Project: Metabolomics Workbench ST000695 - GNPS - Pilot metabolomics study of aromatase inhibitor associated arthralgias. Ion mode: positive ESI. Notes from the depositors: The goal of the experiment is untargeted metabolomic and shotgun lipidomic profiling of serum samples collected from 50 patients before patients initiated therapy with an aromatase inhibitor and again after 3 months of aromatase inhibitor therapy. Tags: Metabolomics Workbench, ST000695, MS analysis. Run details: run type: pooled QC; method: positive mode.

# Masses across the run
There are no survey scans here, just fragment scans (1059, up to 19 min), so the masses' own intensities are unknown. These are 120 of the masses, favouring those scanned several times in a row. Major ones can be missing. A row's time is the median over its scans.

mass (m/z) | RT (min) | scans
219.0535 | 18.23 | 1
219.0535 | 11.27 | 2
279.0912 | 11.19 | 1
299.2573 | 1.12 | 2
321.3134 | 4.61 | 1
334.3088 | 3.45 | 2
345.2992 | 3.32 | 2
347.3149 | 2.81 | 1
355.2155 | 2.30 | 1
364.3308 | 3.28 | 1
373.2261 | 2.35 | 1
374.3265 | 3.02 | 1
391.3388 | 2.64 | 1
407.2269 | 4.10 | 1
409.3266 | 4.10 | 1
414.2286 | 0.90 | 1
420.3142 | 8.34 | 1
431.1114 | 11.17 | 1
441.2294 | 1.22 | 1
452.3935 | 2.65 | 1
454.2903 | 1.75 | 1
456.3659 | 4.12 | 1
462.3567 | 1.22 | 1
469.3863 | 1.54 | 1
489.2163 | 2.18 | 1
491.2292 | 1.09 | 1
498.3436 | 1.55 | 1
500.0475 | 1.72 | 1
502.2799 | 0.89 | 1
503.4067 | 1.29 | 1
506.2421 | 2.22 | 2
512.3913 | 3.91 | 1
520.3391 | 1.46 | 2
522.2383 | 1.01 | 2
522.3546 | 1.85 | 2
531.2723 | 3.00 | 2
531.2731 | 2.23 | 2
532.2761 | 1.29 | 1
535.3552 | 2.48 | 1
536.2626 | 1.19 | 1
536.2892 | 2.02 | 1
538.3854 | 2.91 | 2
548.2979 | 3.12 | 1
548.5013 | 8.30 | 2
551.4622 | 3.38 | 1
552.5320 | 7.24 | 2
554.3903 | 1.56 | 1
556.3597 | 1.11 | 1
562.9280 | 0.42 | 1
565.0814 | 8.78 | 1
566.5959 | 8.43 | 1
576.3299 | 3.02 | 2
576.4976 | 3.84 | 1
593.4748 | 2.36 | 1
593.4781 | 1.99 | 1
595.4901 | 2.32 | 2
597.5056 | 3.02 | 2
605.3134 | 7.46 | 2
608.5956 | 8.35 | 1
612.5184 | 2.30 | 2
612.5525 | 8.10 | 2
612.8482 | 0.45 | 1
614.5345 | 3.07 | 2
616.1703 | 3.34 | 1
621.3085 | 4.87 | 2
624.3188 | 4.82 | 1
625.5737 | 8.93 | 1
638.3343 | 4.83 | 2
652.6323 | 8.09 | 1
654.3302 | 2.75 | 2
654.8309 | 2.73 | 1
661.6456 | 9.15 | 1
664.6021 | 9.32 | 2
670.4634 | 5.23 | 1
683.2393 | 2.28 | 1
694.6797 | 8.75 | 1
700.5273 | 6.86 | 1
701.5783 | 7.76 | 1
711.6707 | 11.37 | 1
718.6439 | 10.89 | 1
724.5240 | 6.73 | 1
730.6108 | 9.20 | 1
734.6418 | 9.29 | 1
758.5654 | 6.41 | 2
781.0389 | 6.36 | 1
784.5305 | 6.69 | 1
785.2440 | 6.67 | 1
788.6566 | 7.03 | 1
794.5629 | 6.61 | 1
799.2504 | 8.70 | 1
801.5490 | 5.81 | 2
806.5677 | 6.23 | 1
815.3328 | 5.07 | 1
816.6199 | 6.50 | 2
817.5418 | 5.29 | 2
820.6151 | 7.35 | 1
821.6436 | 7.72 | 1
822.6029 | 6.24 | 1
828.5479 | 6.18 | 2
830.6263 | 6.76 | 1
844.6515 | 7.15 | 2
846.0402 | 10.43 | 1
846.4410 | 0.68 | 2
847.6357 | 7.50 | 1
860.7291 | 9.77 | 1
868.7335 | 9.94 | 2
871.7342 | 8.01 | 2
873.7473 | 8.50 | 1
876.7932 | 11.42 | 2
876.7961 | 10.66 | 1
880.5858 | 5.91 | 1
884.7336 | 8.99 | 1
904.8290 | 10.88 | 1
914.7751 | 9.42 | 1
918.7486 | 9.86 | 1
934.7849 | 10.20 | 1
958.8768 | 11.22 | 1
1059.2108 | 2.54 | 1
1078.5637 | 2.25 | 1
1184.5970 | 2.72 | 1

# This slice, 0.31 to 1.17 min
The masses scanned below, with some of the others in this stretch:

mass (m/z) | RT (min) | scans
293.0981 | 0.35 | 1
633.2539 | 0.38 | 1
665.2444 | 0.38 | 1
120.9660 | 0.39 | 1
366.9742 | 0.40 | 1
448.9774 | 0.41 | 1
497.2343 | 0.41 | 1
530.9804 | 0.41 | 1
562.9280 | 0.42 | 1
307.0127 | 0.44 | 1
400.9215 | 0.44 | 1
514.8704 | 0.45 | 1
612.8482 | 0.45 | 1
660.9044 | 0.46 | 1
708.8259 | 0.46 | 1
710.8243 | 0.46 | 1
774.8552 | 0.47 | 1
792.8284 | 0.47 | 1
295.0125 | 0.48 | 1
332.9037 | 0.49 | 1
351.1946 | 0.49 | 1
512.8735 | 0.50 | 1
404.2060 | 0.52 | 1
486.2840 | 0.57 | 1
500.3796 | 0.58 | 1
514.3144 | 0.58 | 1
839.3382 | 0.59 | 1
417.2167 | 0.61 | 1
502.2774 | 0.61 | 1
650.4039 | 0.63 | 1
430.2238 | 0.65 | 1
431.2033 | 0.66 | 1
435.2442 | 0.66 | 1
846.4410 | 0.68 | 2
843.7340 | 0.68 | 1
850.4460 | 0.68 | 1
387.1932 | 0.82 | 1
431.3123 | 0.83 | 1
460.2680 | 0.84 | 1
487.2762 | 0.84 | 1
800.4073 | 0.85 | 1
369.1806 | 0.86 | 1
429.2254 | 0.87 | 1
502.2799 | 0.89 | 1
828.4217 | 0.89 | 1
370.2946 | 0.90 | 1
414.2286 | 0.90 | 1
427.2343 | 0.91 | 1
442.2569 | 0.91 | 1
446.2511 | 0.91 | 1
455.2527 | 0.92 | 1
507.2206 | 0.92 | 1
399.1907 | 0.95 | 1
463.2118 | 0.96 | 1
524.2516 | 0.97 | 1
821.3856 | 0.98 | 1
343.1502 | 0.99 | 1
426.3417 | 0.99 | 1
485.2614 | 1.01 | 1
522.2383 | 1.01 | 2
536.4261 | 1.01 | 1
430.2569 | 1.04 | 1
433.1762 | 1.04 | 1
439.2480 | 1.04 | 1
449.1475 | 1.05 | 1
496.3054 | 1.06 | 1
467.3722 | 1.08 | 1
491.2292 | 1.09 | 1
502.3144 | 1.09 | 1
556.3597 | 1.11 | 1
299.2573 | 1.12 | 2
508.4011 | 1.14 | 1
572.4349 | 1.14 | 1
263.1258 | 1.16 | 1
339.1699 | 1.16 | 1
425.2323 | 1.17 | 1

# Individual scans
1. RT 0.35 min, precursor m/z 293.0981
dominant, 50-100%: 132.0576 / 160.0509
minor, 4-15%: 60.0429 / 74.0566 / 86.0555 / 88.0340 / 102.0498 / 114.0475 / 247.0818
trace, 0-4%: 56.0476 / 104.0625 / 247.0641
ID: Composition C10H17N2O8+; not identified further.

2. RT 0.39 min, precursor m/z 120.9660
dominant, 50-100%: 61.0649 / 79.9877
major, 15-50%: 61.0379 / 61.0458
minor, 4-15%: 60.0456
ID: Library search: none. No formula scored well.

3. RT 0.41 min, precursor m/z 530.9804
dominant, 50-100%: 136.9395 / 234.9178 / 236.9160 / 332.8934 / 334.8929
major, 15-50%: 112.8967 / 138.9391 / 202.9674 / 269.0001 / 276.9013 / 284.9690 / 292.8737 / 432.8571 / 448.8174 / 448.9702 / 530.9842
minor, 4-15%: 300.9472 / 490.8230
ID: Likely inorganic or metal-containing ion.

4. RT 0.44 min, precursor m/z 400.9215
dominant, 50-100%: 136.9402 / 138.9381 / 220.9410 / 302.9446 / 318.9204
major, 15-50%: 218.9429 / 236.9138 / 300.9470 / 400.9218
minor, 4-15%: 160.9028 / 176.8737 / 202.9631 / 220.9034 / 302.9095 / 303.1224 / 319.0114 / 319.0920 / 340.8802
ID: Likely inorganic or metal-containing ion.

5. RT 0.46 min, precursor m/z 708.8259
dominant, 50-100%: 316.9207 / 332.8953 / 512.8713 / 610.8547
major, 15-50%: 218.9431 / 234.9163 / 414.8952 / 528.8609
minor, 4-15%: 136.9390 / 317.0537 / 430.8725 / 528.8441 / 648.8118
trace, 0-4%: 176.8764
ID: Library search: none. No formula scored well. Mass differences fit C2H4O2 to 648.8118, H3PO4 to 610.8547.

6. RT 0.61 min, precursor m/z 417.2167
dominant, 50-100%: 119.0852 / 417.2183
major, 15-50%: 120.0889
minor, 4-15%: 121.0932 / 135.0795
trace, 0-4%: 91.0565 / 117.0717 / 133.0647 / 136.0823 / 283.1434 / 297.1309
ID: The ion is best explained as C23H30FN2O4+.
Assigned peaks: m/z 417.2183 precursor | m/z 135.0795 C9H11O+ | m/z 119.0852 C9H11+

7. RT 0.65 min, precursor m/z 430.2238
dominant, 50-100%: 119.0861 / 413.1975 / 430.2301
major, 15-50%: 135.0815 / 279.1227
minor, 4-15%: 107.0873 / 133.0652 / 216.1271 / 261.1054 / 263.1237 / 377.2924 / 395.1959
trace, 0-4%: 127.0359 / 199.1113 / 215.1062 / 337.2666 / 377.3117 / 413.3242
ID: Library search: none. No formula scored well. Mass differences fit NH3 to 413.1975. Fragments with one fitting formula: 135.0815 C9H11O+, 119.0861 C9H11+.

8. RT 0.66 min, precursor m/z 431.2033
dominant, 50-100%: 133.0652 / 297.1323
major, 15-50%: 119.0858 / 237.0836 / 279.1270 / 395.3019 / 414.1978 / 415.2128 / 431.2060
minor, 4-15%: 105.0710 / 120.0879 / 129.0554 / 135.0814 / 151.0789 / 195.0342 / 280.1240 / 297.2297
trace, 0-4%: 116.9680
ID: C24H31O7+; most likely C24H30O7 as [M+H]+. No structure assigned.
Assigned peaks: m/z 431.2060 precursor | m/z 297.1323 C15H21O6+ | m/z 135.0814 C9H11O+ | m/z 133.0652 C9H9O+ | m/z 129.0554 C6H9O3+ | m/z 119.0858 C9H11+ | m/z 105.0710 C8H9+

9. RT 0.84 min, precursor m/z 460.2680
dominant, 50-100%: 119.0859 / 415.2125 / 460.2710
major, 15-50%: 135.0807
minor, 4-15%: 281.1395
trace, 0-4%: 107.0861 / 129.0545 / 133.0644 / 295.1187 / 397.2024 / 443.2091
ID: Ion formula probably C26H38NO6+.
Assigned peaks: m/z 460.2710 precursor | m/z 415.2125 C24H31O6+ (loss of C2H7N) | m/z 281.1395 C15H21O5+ | m/z 135.0807 C9H11O+ | m/z 119.0859 C9H11+

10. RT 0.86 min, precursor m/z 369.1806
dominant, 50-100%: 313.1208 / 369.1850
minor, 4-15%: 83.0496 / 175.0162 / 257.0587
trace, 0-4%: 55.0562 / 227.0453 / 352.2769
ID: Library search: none. Ranked ion formulas (unconfirmed): C19H30O5P+, score 0.46. Mass differences fit C4H8 to 313.1208.

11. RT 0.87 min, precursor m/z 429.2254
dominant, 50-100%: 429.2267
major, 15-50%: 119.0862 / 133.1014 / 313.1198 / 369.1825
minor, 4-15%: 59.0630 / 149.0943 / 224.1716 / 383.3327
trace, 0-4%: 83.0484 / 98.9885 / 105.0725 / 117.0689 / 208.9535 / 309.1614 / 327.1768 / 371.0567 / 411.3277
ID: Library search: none. No formula scored well. Fragments with one fitting formula: 133.1014 C10H13+, 119.0862 C9H11+.

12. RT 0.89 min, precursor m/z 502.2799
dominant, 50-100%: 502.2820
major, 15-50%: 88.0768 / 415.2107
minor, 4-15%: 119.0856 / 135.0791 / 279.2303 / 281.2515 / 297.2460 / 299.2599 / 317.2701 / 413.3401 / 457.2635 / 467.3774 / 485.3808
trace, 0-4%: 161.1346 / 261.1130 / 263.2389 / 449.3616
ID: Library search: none. No formula scored well. Mass differences fit CH3NO to 457.2635. Fragments with one fitting formula: 119.0856 C9H11+, 88.0768 C4H10NO+.

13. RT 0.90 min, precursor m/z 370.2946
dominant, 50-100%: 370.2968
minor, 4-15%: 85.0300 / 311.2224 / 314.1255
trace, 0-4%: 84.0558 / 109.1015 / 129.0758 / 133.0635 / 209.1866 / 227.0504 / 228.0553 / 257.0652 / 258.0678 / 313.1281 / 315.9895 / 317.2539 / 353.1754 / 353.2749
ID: Ion formula probably C21H40NO4+. The call may need more than this one scan.

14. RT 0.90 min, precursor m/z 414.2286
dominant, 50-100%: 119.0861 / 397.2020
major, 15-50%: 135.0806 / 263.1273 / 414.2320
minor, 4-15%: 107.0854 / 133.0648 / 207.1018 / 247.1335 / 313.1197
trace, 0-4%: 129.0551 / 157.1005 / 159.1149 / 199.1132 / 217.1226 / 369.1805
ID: C24H32NO5+; most likely C24H28O5 as [M+NH4]+. No structure assigned.
Assigned peaks: m/z 414.2320 precursor | m/z 397.2020 C24H29O5+ (loss of NH3) | m/z 263.1273 C15H19O4+ | m/z 247.1335 C15H19O3+ | m/z 207.1018 C12H15O3+ | m/z 135.0806 C9H11O+ | m/z 133.0648 C9H9O+ | m/z 119.0861 C9H11+ | m/z 107.0854 C8H11+

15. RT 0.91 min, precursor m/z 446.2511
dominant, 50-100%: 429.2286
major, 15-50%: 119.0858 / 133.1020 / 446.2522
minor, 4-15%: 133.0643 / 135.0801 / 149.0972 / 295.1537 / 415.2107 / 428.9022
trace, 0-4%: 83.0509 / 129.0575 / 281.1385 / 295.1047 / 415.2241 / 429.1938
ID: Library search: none. Ranked ion formulas (unconfirmed): C25H36NO6+, score 0.67. The first would be C25H32O6 as [M+NH4]+. If C25H36NO6+: assigned product ions: 429.2286 C25H33O6+, 415.2107 C24H31O6+, 295.1537 C16H23O5+, 149.0972 C10H13O+, 135.0801 C9H11O+, 133.1020 C10H13+, 133.0643 C9H9O+, 119.0858 C9H11+. Mass differences fit NH3 to 429.2286.

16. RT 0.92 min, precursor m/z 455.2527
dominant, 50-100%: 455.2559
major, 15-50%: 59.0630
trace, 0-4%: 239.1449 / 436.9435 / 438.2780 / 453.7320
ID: Composition C26H35N2O5+; not identified further. This ion alone may not settle the call.

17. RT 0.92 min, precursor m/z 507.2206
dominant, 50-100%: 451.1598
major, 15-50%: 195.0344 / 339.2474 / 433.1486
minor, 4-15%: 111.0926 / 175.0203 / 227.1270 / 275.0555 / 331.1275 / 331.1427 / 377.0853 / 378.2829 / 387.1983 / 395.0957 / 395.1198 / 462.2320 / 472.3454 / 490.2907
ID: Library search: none. No formula scored well. Mass differences fit C4H8 to 451.1598. Fragments with one fitting formula: 111.0926 C6H11N2+.

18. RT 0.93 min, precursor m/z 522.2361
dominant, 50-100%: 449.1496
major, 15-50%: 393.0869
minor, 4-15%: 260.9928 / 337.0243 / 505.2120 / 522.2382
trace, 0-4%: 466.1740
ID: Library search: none. Ranked ion formulas (unconfirmed): C23H40NO10S+, score 0.12.

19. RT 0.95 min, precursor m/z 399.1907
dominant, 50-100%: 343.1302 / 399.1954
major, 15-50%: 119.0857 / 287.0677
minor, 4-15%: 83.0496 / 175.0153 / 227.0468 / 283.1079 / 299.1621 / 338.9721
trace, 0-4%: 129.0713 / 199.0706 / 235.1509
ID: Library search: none. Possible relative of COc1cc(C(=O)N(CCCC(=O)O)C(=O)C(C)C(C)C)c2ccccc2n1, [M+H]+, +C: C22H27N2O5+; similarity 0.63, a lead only. Ranked ion formulas (unconfirmed): C22H27N2O5+, score 0.22. Mass differences fit C4H8 to 343.1302. Fragments with one fitting formula: 119.0857 C9H11+.

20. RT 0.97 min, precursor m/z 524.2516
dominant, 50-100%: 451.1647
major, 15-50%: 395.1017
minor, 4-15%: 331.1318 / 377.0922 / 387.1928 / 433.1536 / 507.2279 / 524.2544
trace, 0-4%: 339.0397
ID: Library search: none. No formula scored well.

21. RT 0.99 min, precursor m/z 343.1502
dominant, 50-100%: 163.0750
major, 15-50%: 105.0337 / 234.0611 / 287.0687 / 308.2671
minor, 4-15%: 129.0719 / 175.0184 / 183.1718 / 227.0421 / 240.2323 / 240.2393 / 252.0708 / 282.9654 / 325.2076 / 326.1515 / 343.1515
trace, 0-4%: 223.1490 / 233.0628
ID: Tentatively Di(propylene glycol) dibenzoate, CC(COCC(C)OC(=O)c1ccccc1)OC(=O)c1ccccc1 (C20H22O5, [M+H]+). Class: Benzene and substituted derivatives. This scan alone may not settle the call.
Ranked candidates for C20H22O5 [M+H]+: 0.57 Di(propylene glycol) dibenzoate, CC(COCC(C)OC(=O)c1ccccc1)OC(=O)c1ccccc1 | 0.10 2-(2-benzoyloxypropoxy)propyl benzoate, CC(COC(=O)c1ccccc1)OCC(C)OC(=O)c1ccccc1 | 0.09 3-(3-benzoyloxypropoxy)propyl benzoate, O=C(OCCCOCCCOC(=O)c1ccccc1)c1ccccc1 | 0.08 2-(1-benzoyloxypropan-2-yloxy)propyl benzoate, CC(COC(=O)c1ccccc1)OC(C)COC(=O)c1ccccc1 | 0.16 none of these
Assigned peaks: m/z 343.1515 precursor | m/z 163.0750 C10H11O2+ | m/z 105.0337 C7H5O+

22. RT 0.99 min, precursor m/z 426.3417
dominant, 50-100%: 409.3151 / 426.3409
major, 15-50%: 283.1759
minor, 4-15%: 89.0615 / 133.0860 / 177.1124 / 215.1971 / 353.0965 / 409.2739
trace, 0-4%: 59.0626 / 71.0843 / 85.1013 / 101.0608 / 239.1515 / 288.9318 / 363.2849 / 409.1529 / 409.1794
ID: Tentatively CCCCCCCCCOCCOCCOCCOCCOCCOCCO (C21H44O7, [M+NH4]+). Class: Organooxygen compounds.
Ranked candidates for C21H44O7 [M+NH4]+: 0.51 CCCCCCCCCOCCOCCOCCOCCOCCOCCO | 0.49 none of these
Assigned peaks: m/z 426.3409 precursor | m/z 409.3151 C21H45O7+ (loss of NH3) | m/z 283.1759 C12H27O7+ | m/z 177.1124 C8H17O4+ | m/z 133.0860 C6H13O3+ | m/z 101.0608 C5H9O2+

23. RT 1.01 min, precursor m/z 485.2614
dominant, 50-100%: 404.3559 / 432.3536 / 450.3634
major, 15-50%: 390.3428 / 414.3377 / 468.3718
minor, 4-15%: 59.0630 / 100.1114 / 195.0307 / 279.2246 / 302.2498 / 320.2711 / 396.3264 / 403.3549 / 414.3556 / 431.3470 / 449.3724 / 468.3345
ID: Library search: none. No formula scored well. Fragments with one fitting formula: 100.1114 C6H14N+.

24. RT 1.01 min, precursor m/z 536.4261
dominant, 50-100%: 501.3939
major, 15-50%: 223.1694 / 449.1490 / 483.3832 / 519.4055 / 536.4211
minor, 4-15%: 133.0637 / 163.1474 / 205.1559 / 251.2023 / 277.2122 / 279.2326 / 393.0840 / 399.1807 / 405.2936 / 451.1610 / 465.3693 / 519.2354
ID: C32H58NO5+; most likely C32H54O5 as [M+NH4]+. No structure assigned.
Assigned peaks: m/z 519.4055 C32H55O5+ (loss of NH3) | m/z 501.3939 C32H53O4+ (loss of H2O + NH3) | m/z 483.3832 C32H51O3+ (loss of 2 H2O + NH3) | m/z 465.3693 C32H49O2+ | m/z 279.2326 C18H31O2+ | m/z 251.2023 C16H27O2+ | m/z 223.1694 C14H23O2+ | m/z 163.1474 C12H19+ | m/z 133.0637 C9H9O+

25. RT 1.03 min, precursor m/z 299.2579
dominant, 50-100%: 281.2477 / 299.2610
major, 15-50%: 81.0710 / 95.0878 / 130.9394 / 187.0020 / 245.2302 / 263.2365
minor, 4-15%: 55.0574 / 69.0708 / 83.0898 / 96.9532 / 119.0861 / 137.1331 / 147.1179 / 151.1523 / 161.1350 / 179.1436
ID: Composition C18H35O3+; not identified further. This scan alone may not settle the call.

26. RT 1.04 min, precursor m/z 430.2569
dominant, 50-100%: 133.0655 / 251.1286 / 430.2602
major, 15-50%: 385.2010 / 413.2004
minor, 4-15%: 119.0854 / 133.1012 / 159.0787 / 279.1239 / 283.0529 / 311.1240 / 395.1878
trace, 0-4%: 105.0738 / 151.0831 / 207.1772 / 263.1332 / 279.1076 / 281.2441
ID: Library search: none. No formula scored well. Mass differences fit C2H7N to 385.2010. Fragments with one fitting formula: 133.1012 C10H13+, 119.0854 C9H11+.

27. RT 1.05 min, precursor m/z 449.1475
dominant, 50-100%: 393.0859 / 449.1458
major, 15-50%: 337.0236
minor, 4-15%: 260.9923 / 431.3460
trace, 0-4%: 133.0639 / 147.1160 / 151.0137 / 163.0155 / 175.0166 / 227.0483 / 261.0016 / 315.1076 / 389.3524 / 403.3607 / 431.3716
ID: Ion formula probably C19H31O8P2+. This scan alone may not settle the call.
Ranked candidates for C19H30O8P2 [M+H]+: 0.28 CC(C)(C)c1ccc(OP2(=O)OCC3(COP(=O)(O)OC3)CO2)c(C(C)(C)C)c1 | 0.72 none of these
Assigned peaks: m/z 449.1458 precursor | m/z 393.0859 C15H23O8P2+ (loss of C4H8) | m/z 337.0236 C11H15O8P2+ | m/z 260.9923 C5H11O8P2+ | m/z 163.0155 C5H8O4P+ | m/z 147.1160 C11H15+ | m/z 133.0639 C9H9O+

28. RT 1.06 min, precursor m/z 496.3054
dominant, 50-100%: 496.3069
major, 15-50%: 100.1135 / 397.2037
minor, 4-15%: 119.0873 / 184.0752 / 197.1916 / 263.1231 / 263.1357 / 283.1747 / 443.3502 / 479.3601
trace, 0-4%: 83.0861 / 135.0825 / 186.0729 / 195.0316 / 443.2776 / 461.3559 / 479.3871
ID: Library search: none. No formula scored well. Fragments with one fitting formula: 100.1135 C6H14N+, 83.0861 C6H11+.

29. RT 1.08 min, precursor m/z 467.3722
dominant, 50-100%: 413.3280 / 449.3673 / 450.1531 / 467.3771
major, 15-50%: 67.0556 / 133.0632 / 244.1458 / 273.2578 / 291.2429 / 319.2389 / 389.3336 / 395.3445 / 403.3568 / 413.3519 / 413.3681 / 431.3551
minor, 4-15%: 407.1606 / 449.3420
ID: Ion formula probably C28H51O5+. This scan alone may not settle the call.

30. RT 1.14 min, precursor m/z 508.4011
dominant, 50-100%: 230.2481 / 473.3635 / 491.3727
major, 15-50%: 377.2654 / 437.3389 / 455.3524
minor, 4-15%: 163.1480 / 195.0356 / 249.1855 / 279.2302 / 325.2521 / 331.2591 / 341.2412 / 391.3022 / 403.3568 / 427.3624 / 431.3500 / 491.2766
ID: Composition C30H54NO5+; not identified further.
Assigned peaks: m/z 491.3727 C30H51O5+ (loss of NH3) | m/z 473.3635 C30H49O4+ (loss of H2O + NH3) | m/z 455.3524 C30H47O3+ (loss of 2 H2O + NH3) | m/z 437.3389 C30H45O2+ | m/z 431.3500 C28H47O3+ (loss of C2H7NO2) | m/z 403.3568 C27H47O2+ | m/z 391.3022 C28H39O+ | m/z 279.2302 C18H31O2+ | m/z 249.1855 C16H25O2+ | m/z 230.2481 C14H32NO+ | m/z 163.1480 C12H19+

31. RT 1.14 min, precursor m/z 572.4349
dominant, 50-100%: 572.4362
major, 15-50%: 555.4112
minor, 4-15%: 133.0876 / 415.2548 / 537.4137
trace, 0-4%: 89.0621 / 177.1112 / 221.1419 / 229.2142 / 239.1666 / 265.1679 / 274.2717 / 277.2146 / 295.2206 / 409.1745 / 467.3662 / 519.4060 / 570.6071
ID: Composition C28H62NO10+; not identified further. Class: Organooxygen compounds.
Assigned peaks: m/z 572.4362 precursor | m/z 555.4112 C28H59O10+ (loss of NH3) | m/z 415.2548 C18H39O10+ | m/z 277.2146 C18H29O2+ | m/z 177.1112 C8H17O4+

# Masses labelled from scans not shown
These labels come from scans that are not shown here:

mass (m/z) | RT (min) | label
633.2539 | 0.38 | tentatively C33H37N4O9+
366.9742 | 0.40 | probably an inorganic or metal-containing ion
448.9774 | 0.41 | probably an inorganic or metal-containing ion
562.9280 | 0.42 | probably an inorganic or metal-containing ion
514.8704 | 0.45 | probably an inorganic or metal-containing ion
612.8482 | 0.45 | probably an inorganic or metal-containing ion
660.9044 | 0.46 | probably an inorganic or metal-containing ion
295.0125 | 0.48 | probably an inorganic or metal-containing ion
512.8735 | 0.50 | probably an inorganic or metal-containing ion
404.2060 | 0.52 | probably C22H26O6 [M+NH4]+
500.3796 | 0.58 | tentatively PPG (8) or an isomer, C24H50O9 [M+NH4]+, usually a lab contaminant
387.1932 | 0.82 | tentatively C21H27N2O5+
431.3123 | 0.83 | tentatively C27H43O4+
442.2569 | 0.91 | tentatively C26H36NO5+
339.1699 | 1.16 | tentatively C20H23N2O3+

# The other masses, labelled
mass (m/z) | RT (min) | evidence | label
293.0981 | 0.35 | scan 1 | probably C10H17N2O8+
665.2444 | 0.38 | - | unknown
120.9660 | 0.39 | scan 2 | unknown
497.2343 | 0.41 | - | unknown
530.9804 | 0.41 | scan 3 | probably an inorganic or metal-containing ion
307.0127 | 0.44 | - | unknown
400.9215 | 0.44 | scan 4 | probably an inorganic or metal-containing ion
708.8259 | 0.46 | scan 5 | unknown
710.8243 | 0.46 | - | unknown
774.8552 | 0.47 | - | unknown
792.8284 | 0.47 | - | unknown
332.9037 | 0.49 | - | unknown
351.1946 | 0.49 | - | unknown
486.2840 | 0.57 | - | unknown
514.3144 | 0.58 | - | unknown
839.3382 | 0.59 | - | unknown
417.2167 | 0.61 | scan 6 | C23H30FN2O4+
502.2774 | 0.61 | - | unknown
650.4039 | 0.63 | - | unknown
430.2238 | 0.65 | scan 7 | unknown
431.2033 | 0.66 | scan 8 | probably C24H30O7 [M+H]+
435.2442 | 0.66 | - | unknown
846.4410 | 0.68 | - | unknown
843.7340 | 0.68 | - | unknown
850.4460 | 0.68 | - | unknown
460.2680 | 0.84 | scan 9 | tentatively C26H38NO6+
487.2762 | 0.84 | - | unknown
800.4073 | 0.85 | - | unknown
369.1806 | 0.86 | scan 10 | unknown
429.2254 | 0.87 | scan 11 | unknown
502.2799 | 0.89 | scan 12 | unknown
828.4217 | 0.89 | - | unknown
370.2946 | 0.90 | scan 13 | tentatively C21H40NO4+
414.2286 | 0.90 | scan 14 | probably C24H28O5 [M+NH4]+
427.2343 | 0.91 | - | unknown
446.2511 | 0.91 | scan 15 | unknown
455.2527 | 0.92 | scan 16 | probably C26H35N2O5+
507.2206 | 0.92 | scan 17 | unknown
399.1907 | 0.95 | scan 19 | unknown
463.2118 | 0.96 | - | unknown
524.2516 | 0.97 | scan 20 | unknown
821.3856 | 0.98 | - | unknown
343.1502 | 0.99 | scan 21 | tentatively Di(propylene glycol) dibenzoate, C20H22O5 [M+H]+, usually a lab contaminant
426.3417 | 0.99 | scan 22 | tentatively CCCCCCCCCOCCOCCOCCOCCOCCOCCO, C21H44O7 [M+NH4]+, usually a lab contaminant
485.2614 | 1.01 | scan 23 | unknown
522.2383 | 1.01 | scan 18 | unknown
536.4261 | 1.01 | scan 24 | probably C32H54O5 [M+NH4]+
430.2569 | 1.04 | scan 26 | unknown
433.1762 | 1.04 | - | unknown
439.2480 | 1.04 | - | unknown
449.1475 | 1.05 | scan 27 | tentatively C19H31O8P2+
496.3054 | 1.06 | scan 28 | unknown
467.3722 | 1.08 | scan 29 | tentatively C28H51O5+
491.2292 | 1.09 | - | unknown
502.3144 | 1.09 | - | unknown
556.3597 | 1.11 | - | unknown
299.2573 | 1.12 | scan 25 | probably C18H35O3+
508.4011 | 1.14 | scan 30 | C30H54NO5+
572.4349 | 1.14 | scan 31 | C28H62NO10+
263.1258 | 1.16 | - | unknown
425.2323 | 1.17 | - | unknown